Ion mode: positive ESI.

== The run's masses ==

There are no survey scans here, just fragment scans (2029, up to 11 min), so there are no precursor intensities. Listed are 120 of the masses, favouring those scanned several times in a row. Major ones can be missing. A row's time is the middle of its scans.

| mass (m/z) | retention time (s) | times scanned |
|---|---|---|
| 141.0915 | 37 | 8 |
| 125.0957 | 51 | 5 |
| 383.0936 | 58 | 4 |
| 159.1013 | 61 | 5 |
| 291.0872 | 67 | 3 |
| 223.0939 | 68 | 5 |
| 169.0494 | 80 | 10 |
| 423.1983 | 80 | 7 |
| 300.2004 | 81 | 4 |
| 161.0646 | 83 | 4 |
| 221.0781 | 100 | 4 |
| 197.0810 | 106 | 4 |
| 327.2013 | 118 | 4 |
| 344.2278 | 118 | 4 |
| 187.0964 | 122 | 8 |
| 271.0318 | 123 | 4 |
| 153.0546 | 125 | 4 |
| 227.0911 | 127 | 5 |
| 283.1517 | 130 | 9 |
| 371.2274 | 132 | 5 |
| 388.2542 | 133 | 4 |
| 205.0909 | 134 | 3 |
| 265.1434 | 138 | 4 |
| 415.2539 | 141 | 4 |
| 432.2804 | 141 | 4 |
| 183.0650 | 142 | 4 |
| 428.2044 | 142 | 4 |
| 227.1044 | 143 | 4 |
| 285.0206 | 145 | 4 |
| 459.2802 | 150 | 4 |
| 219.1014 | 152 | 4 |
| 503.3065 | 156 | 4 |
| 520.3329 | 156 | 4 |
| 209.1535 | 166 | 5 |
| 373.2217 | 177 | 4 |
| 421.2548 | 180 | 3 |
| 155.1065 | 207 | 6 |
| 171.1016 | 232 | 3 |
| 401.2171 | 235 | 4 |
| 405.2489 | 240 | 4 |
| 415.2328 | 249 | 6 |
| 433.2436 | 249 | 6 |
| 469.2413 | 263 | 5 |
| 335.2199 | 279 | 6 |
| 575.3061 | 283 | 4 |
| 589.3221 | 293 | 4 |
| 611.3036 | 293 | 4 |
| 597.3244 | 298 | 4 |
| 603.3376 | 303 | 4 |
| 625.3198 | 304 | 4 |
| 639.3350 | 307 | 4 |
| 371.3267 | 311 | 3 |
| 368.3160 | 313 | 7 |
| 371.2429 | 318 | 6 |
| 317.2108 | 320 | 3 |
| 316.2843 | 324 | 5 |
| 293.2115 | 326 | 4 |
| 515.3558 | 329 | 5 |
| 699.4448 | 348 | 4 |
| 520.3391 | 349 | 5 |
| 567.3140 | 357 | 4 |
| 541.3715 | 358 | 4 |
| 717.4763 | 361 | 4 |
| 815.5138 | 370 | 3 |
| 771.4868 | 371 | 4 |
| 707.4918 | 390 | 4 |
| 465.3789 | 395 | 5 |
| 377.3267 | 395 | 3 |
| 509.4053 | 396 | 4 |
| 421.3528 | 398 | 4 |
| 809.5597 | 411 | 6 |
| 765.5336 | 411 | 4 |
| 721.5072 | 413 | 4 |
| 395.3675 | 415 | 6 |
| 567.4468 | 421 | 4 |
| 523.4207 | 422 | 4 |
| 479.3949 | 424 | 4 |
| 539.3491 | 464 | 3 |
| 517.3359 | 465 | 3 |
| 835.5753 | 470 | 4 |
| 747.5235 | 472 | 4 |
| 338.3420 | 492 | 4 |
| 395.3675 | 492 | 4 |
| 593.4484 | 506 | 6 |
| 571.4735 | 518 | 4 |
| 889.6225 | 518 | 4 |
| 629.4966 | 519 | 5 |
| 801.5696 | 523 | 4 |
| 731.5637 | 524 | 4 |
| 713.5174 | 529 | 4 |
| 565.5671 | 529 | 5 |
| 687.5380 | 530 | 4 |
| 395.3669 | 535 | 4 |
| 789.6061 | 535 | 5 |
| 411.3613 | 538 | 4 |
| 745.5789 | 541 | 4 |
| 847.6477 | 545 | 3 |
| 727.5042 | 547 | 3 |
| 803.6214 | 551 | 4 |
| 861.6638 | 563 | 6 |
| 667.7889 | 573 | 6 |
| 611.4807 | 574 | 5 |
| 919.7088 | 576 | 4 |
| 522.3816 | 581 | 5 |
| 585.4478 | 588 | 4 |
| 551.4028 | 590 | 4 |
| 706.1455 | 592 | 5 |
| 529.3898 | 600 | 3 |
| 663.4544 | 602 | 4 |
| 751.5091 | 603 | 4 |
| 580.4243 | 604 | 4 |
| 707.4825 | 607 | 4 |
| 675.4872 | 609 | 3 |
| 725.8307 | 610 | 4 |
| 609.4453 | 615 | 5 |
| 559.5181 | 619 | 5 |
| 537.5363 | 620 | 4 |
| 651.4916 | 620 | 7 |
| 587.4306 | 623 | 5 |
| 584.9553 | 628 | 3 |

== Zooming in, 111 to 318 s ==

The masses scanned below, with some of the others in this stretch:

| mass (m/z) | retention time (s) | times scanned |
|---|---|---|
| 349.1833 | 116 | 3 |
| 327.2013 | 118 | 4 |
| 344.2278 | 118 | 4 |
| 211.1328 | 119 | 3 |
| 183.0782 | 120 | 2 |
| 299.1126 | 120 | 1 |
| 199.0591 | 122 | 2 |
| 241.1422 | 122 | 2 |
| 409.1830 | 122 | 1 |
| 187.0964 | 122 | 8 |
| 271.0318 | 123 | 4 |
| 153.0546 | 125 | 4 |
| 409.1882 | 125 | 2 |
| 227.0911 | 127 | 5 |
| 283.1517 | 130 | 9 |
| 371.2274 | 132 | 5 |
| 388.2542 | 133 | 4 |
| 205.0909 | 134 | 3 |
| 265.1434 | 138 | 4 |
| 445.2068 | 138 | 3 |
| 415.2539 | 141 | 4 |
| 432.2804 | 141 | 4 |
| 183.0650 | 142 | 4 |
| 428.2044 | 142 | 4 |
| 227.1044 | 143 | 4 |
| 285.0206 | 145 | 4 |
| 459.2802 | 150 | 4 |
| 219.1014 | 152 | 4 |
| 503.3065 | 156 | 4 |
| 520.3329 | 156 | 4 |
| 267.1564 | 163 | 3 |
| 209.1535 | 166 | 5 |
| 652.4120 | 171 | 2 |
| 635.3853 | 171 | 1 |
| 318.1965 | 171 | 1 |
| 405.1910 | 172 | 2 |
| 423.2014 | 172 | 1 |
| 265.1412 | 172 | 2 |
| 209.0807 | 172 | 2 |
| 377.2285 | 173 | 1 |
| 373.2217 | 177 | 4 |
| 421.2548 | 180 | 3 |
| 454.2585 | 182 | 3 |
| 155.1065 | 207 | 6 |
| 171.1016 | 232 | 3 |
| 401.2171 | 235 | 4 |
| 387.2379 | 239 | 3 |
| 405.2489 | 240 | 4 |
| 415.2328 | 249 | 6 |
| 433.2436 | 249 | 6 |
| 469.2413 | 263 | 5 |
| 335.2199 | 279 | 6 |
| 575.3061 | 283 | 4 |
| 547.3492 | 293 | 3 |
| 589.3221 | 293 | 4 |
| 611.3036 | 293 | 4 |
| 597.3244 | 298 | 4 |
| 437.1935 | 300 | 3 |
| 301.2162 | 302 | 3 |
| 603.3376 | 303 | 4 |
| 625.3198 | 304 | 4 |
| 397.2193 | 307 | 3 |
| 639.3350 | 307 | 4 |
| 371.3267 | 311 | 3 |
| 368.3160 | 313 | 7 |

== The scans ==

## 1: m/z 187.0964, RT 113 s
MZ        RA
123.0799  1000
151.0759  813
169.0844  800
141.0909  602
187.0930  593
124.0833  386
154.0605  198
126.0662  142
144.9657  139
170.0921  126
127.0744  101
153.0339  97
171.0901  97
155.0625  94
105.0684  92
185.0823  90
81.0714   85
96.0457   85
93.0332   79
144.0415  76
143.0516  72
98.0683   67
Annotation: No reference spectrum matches. No formula scored well. Losses from the precursor: 2 H2O to 151.0759, CH2O2 to 141.0909, C2H4O2 to 127.0744, CH2O2 + H2O to 123.0799. By mass alone: 170.0921 C7H12N3O2+, 141.0909 C8H13O2+, 126.0662 C5H8N3O+, 123.0799 C8H11O+.

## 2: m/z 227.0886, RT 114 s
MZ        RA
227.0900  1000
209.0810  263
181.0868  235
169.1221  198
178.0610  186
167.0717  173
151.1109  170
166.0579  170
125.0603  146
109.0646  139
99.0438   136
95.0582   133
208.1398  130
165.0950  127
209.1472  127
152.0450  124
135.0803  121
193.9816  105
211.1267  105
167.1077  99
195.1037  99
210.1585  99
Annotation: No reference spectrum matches. No formula scored well. By mass alone: 152.0450 C6H6N3O2+, 99.0438 C5H7O2+.

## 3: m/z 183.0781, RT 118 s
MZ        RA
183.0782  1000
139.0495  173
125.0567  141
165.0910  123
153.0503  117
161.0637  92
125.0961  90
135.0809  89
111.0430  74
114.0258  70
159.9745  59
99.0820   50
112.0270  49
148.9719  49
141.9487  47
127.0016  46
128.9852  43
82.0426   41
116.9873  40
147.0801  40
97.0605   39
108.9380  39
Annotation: Ion formula probably C6H16O4P+. A better scan would help confirm this.

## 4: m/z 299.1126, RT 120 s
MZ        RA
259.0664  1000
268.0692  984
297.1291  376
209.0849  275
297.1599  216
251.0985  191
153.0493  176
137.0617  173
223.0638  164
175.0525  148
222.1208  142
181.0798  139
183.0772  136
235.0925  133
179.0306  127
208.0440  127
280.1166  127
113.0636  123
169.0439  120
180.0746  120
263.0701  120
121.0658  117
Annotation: Ion formula probably C14H19O7+. Another ion of the same compound would help confirm this. Some main peaks are unassigned, so the spectrum may be mixed.

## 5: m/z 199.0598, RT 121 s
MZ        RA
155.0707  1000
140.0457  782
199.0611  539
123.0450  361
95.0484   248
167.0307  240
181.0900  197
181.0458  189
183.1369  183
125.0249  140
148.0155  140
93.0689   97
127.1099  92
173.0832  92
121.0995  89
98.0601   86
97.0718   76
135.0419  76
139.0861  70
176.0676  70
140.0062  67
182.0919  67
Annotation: [M+H]+ of C9H10O5; a weak lead is Syringic acid, COc1cc(C(=O)O)cc(OC)c1O or something close to it. Estimated probability 0.62. Class: Benzene and substituted derivatives. A better scan would help confirm this.
Candidates for C9H10O5 [M+H]+, with the chance of each: Syringic acid, COc1cc(C(=O)O)cc(OC)c1O (0.30); 3-Hydroxy-4,5-dimethoxybenzoic acid, COc1cc(C(=O)O)cc(O)c1OC (0.18); something else (0.52)
Fragment ions: m/z 93.0689 C7H9+; m/z 95.0484 C6H7O+; m/z 140.0457 C7H8O3+•; m/z 155.0707 C8H11O3+ (loss of CO2); m/z 199.0611 precursor

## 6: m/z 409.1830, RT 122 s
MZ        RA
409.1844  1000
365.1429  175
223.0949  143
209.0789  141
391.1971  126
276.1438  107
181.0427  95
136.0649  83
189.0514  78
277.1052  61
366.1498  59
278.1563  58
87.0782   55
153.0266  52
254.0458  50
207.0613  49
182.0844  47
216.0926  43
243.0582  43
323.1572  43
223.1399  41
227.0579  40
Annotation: Ion formula probably C19H30NaO8+. Another ion of the same compound would help confirm this.

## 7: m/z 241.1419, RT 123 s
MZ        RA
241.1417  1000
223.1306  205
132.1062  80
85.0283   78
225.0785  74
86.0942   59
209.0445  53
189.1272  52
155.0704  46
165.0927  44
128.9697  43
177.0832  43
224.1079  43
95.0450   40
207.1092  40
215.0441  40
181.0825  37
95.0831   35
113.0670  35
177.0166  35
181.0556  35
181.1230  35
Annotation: Ion formula probably C11H22NaO4+. A better scan would help confirm this.

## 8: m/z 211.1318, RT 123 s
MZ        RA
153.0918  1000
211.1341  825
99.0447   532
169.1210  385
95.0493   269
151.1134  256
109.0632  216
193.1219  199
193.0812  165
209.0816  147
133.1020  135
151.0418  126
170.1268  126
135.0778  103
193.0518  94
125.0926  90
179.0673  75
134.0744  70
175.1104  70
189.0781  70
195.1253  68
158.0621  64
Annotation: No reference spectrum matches. No formula scored well. Losses from the precursor: H2O to 193.1219, C2H2O to 169.1210. By mass alone: 95.0493 C6H7O+.

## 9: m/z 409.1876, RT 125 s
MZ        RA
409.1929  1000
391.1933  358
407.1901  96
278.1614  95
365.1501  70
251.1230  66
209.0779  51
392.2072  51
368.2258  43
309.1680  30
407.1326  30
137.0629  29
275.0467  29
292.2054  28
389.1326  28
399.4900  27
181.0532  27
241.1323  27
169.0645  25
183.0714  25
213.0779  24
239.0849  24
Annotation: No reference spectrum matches. No formula scored well.

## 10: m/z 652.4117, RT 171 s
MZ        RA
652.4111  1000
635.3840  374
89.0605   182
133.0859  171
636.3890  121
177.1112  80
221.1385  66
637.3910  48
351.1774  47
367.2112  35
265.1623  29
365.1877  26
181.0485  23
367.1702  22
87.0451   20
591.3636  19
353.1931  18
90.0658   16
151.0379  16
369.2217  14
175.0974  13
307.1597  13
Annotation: Likely HO-PEG14-OH, OCCOCCOCCOCCOCCOCCOCCOCCOCCOCCOCCOCCOCCOCCO (C28H58O15, [M+NH4]+). A better scan would help confirm this. Estimated probability 0.78.
Candidates for C28H58O15 [M+NH4]+, with the chance of each: HO-PEG14-OH, OCCOCCOCCOCCOCCOCCOCCOCCOCCOCCOCCOCCOCCOCCO (0.78); something else (0.22)
Fragment ions: m/z 89.0605 C4H9O2+; m/z 133.0859 C6H13O3+; m/z 151.0379 C8H7O3+; m/z 177.1112 C8H17O4+; m/z 181.0485 C9H9O4+; m/z 221.1385 C10H21O5+; m/z 635.3840 C28H59O15+ (loss of NH3); m/z 652.4111 precursor

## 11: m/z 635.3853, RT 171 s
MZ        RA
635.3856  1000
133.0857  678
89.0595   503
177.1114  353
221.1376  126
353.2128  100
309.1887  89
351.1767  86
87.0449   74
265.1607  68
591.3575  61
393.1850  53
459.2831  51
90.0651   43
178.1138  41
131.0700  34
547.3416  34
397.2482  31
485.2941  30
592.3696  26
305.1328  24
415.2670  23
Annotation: Elutes with scan 10, and the two masses fit one molecule, C28H58O15, as [M+NH4]+ there and [M+H]+ here. Tentatively HO-PEG14-OH, OCCOCCOCCOCCOCCOCCOCCOCCOCCOCCOCCOCCOCCOCCO (C28H58O15, [M+H]+). Estimated probability 0.66. Class: Organooxygen compounds.
Candidates for C28H58O15 [M+H]+, with the chance of each: HO-PEG14-OH, OCCOCCOCCOCCOCCOCCOCCOCCOCCOCCOCCOCCOCCOCCO (0.66); something else (0.34)
Fragment ions: m/z 87.0449 C4H7O2+; m/z 89.0595 C4H9O2+; m/z 131.0700 C6H11O3+; m/z 133.0857 C6H13O3+; m/z 177.1114 C8H17O4+; m/z 221.1376 C10H21O5+; m/z 485.2941 C22H45O11+; m/z 591.3575 C26H55O14+ (loss of C2H4O); m/z 635.3856 precursor

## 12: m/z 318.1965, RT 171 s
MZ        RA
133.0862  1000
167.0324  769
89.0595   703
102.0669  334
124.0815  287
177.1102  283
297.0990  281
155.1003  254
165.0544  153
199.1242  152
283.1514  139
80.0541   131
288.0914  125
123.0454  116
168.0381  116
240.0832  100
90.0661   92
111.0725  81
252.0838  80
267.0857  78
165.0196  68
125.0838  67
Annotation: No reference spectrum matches. No formula scored well. By mass alone: 89.0595 C4H9O2+. Commonly read as 89.0595 (polyethylene glycol unit), though other structures fit.

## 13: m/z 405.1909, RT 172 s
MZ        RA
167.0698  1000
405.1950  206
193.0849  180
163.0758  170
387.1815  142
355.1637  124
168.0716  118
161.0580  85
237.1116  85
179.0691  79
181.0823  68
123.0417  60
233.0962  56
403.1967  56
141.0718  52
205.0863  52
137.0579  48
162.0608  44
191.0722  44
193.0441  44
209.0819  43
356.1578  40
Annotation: Likely formula C22H28O7 ([M+H]+, ion C22H29O7+). A better scan would help confirm this. Estimated probability 0.77.
Candidates for C22H28O7 [M+H]+, with the chance of each: COc1cc(CCC(=O)CC(O)CCc2cc(OC)c(O)c(OC)c2)ccc1O (0.13); something else (0.87)
Fragment ions: m/z 163.0758 C10H11O2+; m/z 167.0698 C9H11O3+; m/z 193.0849 C11H13O3+; m/z 205.0863 C12H13O3+; m/z 237.1116 C13H17O4+; m/z 405.1950 precursor

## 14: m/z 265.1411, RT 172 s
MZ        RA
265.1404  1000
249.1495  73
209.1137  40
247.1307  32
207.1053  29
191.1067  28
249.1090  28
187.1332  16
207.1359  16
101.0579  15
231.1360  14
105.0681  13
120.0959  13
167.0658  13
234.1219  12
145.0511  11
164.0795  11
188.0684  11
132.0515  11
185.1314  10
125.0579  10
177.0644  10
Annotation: Ion formula probably C13H22NaO4+. A better scan would help confirm this.

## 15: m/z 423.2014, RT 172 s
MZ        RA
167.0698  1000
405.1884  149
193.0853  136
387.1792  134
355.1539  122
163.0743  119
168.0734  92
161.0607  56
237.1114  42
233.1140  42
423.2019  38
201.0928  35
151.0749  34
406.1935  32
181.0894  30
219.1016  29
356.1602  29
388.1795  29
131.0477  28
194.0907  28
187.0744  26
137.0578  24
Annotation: Tentatively 5,5'-Dimethoxysecoisolariciresinol, COc1cc(CC(CO)C(CO)Cc2cc(OC)c(O)c(OC)c2)cc(OC)c1O (C22H30O8, [M+H]+). Estimated probability 0.58. Class: Dibenzylbutane lignans.
Candidates for C22H30O8 [M+H]+, with the chance of each: 5,5'-Dimethoxysecoisolariciresinol, COc1cc(CC(CO)C(CO)Cc2cc(OC)c(O)c(OC)c2)cc(OC)c1O (0.58); something else (0.42)
Fragment ions: m/z 163.0743 C10H11O2+; m/z 167.0698 C9H11O3+; m/z 193.0853 C11H13O3+; m/z 237.1114 C13H17O4+; m/z 355.1539 C21H23O5+; m/z 387.1792 C22H27O6+ (loss of 2 H2O); m/z 423.2019 precursor

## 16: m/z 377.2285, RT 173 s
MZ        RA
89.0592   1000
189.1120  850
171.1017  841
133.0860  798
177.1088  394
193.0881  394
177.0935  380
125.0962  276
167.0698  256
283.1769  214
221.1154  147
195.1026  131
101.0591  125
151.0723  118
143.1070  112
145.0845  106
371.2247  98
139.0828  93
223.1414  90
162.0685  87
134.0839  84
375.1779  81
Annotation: Ion formula probably C17H33N2O7+. This spectrum alone may not be enough to confirm it. Estimated probability 0.53.
Fragment ions: m/z 89.0592 C4H9O2+; m/z 101.0591 C5H9O2+; m/z 125.0962 C8H13O+; m/z 133.0860 C6H13O3+; m/z 143.1070 C8H15O2+; m/z 167.0698 C9H11O3+; m/z 171.1017 C9H15O3+; m/z 189.1120 C9H17O4+; m/z 193.0881 C14H11N+•; m/z 283.1769 C15H25NO4+•

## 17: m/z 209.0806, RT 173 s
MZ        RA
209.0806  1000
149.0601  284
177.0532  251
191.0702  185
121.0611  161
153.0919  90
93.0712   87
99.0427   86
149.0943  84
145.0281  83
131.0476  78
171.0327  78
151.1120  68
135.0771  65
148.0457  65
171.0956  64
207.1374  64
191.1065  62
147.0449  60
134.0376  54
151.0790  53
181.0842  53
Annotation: Likely formula C11H12O4 ([M+H]+, ion C11H13O4+).

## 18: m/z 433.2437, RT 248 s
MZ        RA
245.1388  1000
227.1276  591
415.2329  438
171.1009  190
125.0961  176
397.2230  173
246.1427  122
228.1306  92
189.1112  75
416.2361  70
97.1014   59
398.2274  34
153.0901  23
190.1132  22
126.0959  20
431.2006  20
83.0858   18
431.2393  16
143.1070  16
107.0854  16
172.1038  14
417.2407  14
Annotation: Ion formula probably C21H37O9+.
Fragment ions: m/z 97.1014 C7H13+; m/z 125.0961 C8H13O+; m/z 171.1009 C9H15O3+; m/z 189.1112 C9H17O4+; m/z 227.1276 C12H19O4+; m/z 245.1388 C12H21O5+; m/z 415.2329 C21H35O8+ (loss of H2O)

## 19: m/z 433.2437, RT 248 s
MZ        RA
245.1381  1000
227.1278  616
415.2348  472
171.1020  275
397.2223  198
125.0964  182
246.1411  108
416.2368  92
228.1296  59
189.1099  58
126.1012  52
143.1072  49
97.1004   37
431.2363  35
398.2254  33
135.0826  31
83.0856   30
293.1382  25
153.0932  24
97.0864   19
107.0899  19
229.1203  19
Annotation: Ion formula probably C21H37O9+.
Fragment ions: m/z 125.0964 C8H13O+; m/z 143.1072 C8H15O2+; m/z 171.1020 C9H15O3+; m/z 227.1278 C12H19O4+; m/z 245.1381 C12H21O5+; m/z 397.2223 C21H33O7+ (loss of 2 H2O)

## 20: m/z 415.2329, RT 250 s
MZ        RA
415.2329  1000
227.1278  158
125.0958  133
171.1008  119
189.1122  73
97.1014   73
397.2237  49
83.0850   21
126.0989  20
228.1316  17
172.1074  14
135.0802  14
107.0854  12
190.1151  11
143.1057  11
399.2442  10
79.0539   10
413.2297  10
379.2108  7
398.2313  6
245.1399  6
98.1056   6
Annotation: Ion formula C21H35O8+; adduct and structure open. Estimated probability 0.96.
Fragment ions: m/z 79.0539 C6H7+; m/z 83.0850 C6H11+; m/z 97.1014 C7H13+; m/z 107.0854 C8H11+; m/z 125.0958 C8H13O+; m/z 135.0802 C9H11O+; m/z 143.1057 C8H15O2+; m/z 171.1008 C9H15O3+; m/z 189.1122 C9H17O4+; m/z 227.1278 C12H19O4+; m/z 379.2108 C21H31O6+ (loss of 2 H2O)

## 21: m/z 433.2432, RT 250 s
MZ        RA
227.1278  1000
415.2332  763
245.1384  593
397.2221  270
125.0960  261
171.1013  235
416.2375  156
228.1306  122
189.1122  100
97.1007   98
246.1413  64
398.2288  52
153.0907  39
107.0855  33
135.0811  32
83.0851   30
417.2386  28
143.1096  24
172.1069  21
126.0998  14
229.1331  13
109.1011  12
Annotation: Ion formula probably C21H37O9+.
Fragment ions: m/z 97.1007 C7H13+; m/z 125.0960 C8H13O+; m/z 171.1013 C9H15O3+; m/z 189.1122 C9H17O4+; m/z 227.1278 C12H19O4+; m/z 245.1384 C12H21O5+; m/z 397.2221 C21H33O7+ (loss of 2 H2O); m/z 415.2332 C21H35O8+ (loss of H2O)

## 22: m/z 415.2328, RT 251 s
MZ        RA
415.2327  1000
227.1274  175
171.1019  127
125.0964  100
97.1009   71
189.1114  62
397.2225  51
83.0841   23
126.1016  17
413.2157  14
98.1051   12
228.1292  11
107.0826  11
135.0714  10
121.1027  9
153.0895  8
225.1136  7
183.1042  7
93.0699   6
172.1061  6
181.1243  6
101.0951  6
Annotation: Ion formula C21H35O8+; adduct and structure open. Estimated probability 0.96.
Fragment ions: m/z 97.1009 C7H13+; m/z 125.0964 C8H13O+; m/z 171.1019 C9H15O3+; m/z 189.1114 C9H17O4+; m/z 227.1274 C12H19O4+; m/z 397.2225 C21H33O7+ (loss of H2O); m/z 415.2327 precursor

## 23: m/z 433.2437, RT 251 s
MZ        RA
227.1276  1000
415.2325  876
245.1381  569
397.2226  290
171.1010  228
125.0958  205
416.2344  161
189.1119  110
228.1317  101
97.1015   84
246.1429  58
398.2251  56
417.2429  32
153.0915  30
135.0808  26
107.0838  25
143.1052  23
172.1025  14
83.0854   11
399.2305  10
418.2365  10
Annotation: Ion formula probably C21H37O9+.
Fragment ions: m/z 97.1015 C7H13+; m/z 125.0958 C8H13O+; m/z 171.1010 C9H15O3+; m/z 189.1119 C9H17O4+; m/z 227.1276 C12H19O4+; m/z 245.1381 C12H21O5+; m/z 397.2226 C21H33O7+ (loss of 2 H2O); m/z 415.2325 C21H35O8+ (loss of H2O)

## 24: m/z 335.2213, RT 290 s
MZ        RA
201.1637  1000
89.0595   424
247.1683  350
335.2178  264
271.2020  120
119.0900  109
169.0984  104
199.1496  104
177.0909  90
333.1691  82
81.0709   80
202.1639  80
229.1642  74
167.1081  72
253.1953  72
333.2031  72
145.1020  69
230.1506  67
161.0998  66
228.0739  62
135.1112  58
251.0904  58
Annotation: Ion formula C20H31O4+; adduct and structure open. Estimated probability 0.96.
Fragment ions: m/z 145.1020 C11H13+; m/z 177.0909 C11H13O2+; m/z 201.1637 C15H21+; m/z 247.1683 C16H23O2+ (loss of C4H8O2); m/z 253.1953 C19H25+; m/z 335.2178 precursor

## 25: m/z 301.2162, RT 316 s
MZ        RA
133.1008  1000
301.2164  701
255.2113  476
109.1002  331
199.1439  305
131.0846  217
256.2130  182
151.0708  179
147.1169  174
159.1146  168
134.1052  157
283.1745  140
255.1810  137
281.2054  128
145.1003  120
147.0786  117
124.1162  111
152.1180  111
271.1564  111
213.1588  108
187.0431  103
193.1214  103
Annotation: Ion formula C20H29O2+; adduct and structure open. Estimated probability 1.00. Class: Prenol lipids.
Fragment ions: m/z 109.1002 C8H13+; m/z 131.0846 C10H11+; m/z 133.1008 C10H13+; m/z 145.1003 C11H13+; m/z 147.1169 C11H15+; m/z 193.1214 C12H17O2+; m/z 255.2113 C19H27+ (loss of CH2O2); m/z 301.2164 precursor

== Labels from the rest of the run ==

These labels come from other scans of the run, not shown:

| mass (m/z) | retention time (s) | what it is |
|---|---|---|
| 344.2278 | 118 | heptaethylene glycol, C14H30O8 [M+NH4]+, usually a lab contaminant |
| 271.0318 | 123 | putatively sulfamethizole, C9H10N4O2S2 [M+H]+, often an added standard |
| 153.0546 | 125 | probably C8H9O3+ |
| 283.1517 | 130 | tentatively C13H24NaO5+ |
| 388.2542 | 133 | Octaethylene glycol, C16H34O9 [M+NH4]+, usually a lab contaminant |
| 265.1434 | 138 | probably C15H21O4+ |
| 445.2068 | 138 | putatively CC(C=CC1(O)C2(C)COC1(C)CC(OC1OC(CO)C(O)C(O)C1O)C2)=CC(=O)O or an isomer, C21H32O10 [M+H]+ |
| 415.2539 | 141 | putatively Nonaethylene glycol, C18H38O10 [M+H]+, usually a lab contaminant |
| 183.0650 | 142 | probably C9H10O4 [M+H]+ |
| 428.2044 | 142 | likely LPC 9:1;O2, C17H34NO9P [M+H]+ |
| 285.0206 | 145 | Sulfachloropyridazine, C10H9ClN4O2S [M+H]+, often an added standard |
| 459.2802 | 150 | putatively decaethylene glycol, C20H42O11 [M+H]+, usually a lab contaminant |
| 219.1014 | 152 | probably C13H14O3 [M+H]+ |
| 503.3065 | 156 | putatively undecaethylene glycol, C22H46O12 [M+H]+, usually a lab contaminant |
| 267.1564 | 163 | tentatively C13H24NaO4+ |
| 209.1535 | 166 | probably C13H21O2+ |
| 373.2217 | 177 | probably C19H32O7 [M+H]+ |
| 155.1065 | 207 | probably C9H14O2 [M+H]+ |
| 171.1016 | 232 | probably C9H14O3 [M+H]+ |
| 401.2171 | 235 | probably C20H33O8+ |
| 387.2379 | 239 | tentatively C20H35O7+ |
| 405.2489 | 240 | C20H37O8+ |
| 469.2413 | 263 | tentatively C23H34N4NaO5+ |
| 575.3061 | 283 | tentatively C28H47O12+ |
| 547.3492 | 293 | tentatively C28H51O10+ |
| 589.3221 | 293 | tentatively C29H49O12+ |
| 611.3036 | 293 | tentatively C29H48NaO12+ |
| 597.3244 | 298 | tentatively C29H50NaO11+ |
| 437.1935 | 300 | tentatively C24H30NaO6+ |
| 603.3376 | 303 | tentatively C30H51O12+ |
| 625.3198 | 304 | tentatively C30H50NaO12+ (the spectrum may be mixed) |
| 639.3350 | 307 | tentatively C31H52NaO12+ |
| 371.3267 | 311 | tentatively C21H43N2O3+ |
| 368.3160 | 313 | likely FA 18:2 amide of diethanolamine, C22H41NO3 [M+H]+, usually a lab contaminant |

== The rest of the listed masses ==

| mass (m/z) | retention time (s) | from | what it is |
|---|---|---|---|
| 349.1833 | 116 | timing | probably [M+Na]+ of the molecule that gives 344.2278 (heptaethylene glycol), usually a lab contaminant |
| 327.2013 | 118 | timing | probably [M+H]+ of the molecule that gives 344.2278 (heptaethylene glycol), usually a lab contaminant |
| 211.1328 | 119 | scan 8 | unassigned |
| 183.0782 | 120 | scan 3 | tentatively C6H16O4P+ |
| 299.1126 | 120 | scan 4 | tentatively C14H19O7+ (the spectrum may be mixed) |
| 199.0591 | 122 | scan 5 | tentatively Syringic acid or an isomer, C9H10O5 [M+H]+ |
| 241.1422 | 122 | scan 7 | tentatively C11H22NaO4+ |
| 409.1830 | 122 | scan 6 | tentatively C19H30NaO8+ |
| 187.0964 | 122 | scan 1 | unassigned |
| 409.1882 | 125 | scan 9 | unassigned |
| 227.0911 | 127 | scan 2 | unassigned |
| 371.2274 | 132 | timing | probably [M+H]+ of the molecule that gives 388.2542 (Octaethylene glycol), usually a lab contaminant |
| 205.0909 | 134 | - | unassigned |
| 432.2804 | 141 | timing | probably [M+NH4]+ of the molecule that gives 415.2539 (putatively Nonaethylene glycol), usually a lab contaminant |
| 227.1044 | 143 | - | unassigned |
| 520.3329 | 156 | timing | probably [M+NH4]+ of the molecule that gives 503.3065 (putatively undecaethylene glycol), usually a lab contaminant |
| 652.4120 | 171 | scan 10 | likely HO-PEG14-OH, C28H58O15 [M+NH4]+, usually a lab contaminant |
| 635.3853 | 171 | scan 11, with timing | probably [M+H]+ of the molecule that gives 652.4120 (likely HO-PEG14-OH), usually a lab contaminant |
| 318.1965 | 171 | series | probably a PEG-type polymer or detergent, one of a series 44.026 Da apart in neutral mass |
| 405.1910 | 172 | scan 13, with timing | probably [M+H-H2O]+ of the molecule that gives 423.2014 (tentatively 5,5'-Dimethoxysecoisolariciresinol) |
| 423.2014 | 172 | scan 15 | tentatively 5,5'-Dimethoxysecoisolariciresinol, C22H30O8 [M+H]+ |
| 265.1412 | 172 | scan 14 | tentatively C13H22NaO4+ |
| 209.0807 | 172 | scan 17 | probably C11H12O4 [M+H]+ |
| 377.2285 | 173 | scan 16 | tentatively C17H33N2O7+ |
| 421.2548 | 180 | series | probably a PEG-type polymer or detergent, one of a series 44.026 Da apart in neutral mass |
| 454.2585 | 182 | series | probably a PEG-type polymer or detergent, one of a series 44.026 Da apart in neutral mass |
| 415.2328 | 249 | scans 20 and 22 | C21H35O8+ |
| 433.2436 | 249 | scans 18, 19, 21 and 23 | tentatively C21H37O9+ |
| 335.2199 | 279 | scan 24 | C20H31O4+ |
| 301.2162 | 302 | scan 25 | C20H29O2+ |
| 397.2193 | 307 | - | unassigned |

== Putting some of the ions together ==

- At 118 s, 3 masses probably come from one molecule, heptaethylene glycol (C14H30O8), usually a lab contaminant: 344.2278 [M+NH4]+, 327.2013 [M+H]+ and 349.1833 [M+Na]+.
- At 133 s, 2 masses probably come from one molecule, Octaethylene glycol (C16H34O9), usually a lab contaminant: 388.2542 [M+NH4]+ and 371.2274 [M+H]+.
- At 141 s, 2 masses probably come from one molecule, putatively Nonaethylene glycol (C18H38O10), usually a lab contaminant: 415.2539 [M+H]+ and 432.2804 [M+NH4]+.
- At 156 s, 2 masses probably come from one molecule, putatively undecaethylene glycol (C22H46O12), usually a lab contaminant: 503.3065 [M+H]+ and 520.3329 [M+NH4]+.
- At 171 s, 2 masses probably come from one molecule, likely HO-PEG14-OH (C28H58O15), usually a lab contaminant: 652.4120 [M+NH4]+ and 635.3853 [M+H]+.
- At 172 s, 2 masses probably come from one molecule, tentatively 5,5'-Dimethoxysecoisolariciresinol (C22H30O8): 423.2014 [M+H]+ and 405.1910 [M+H-H2O]+.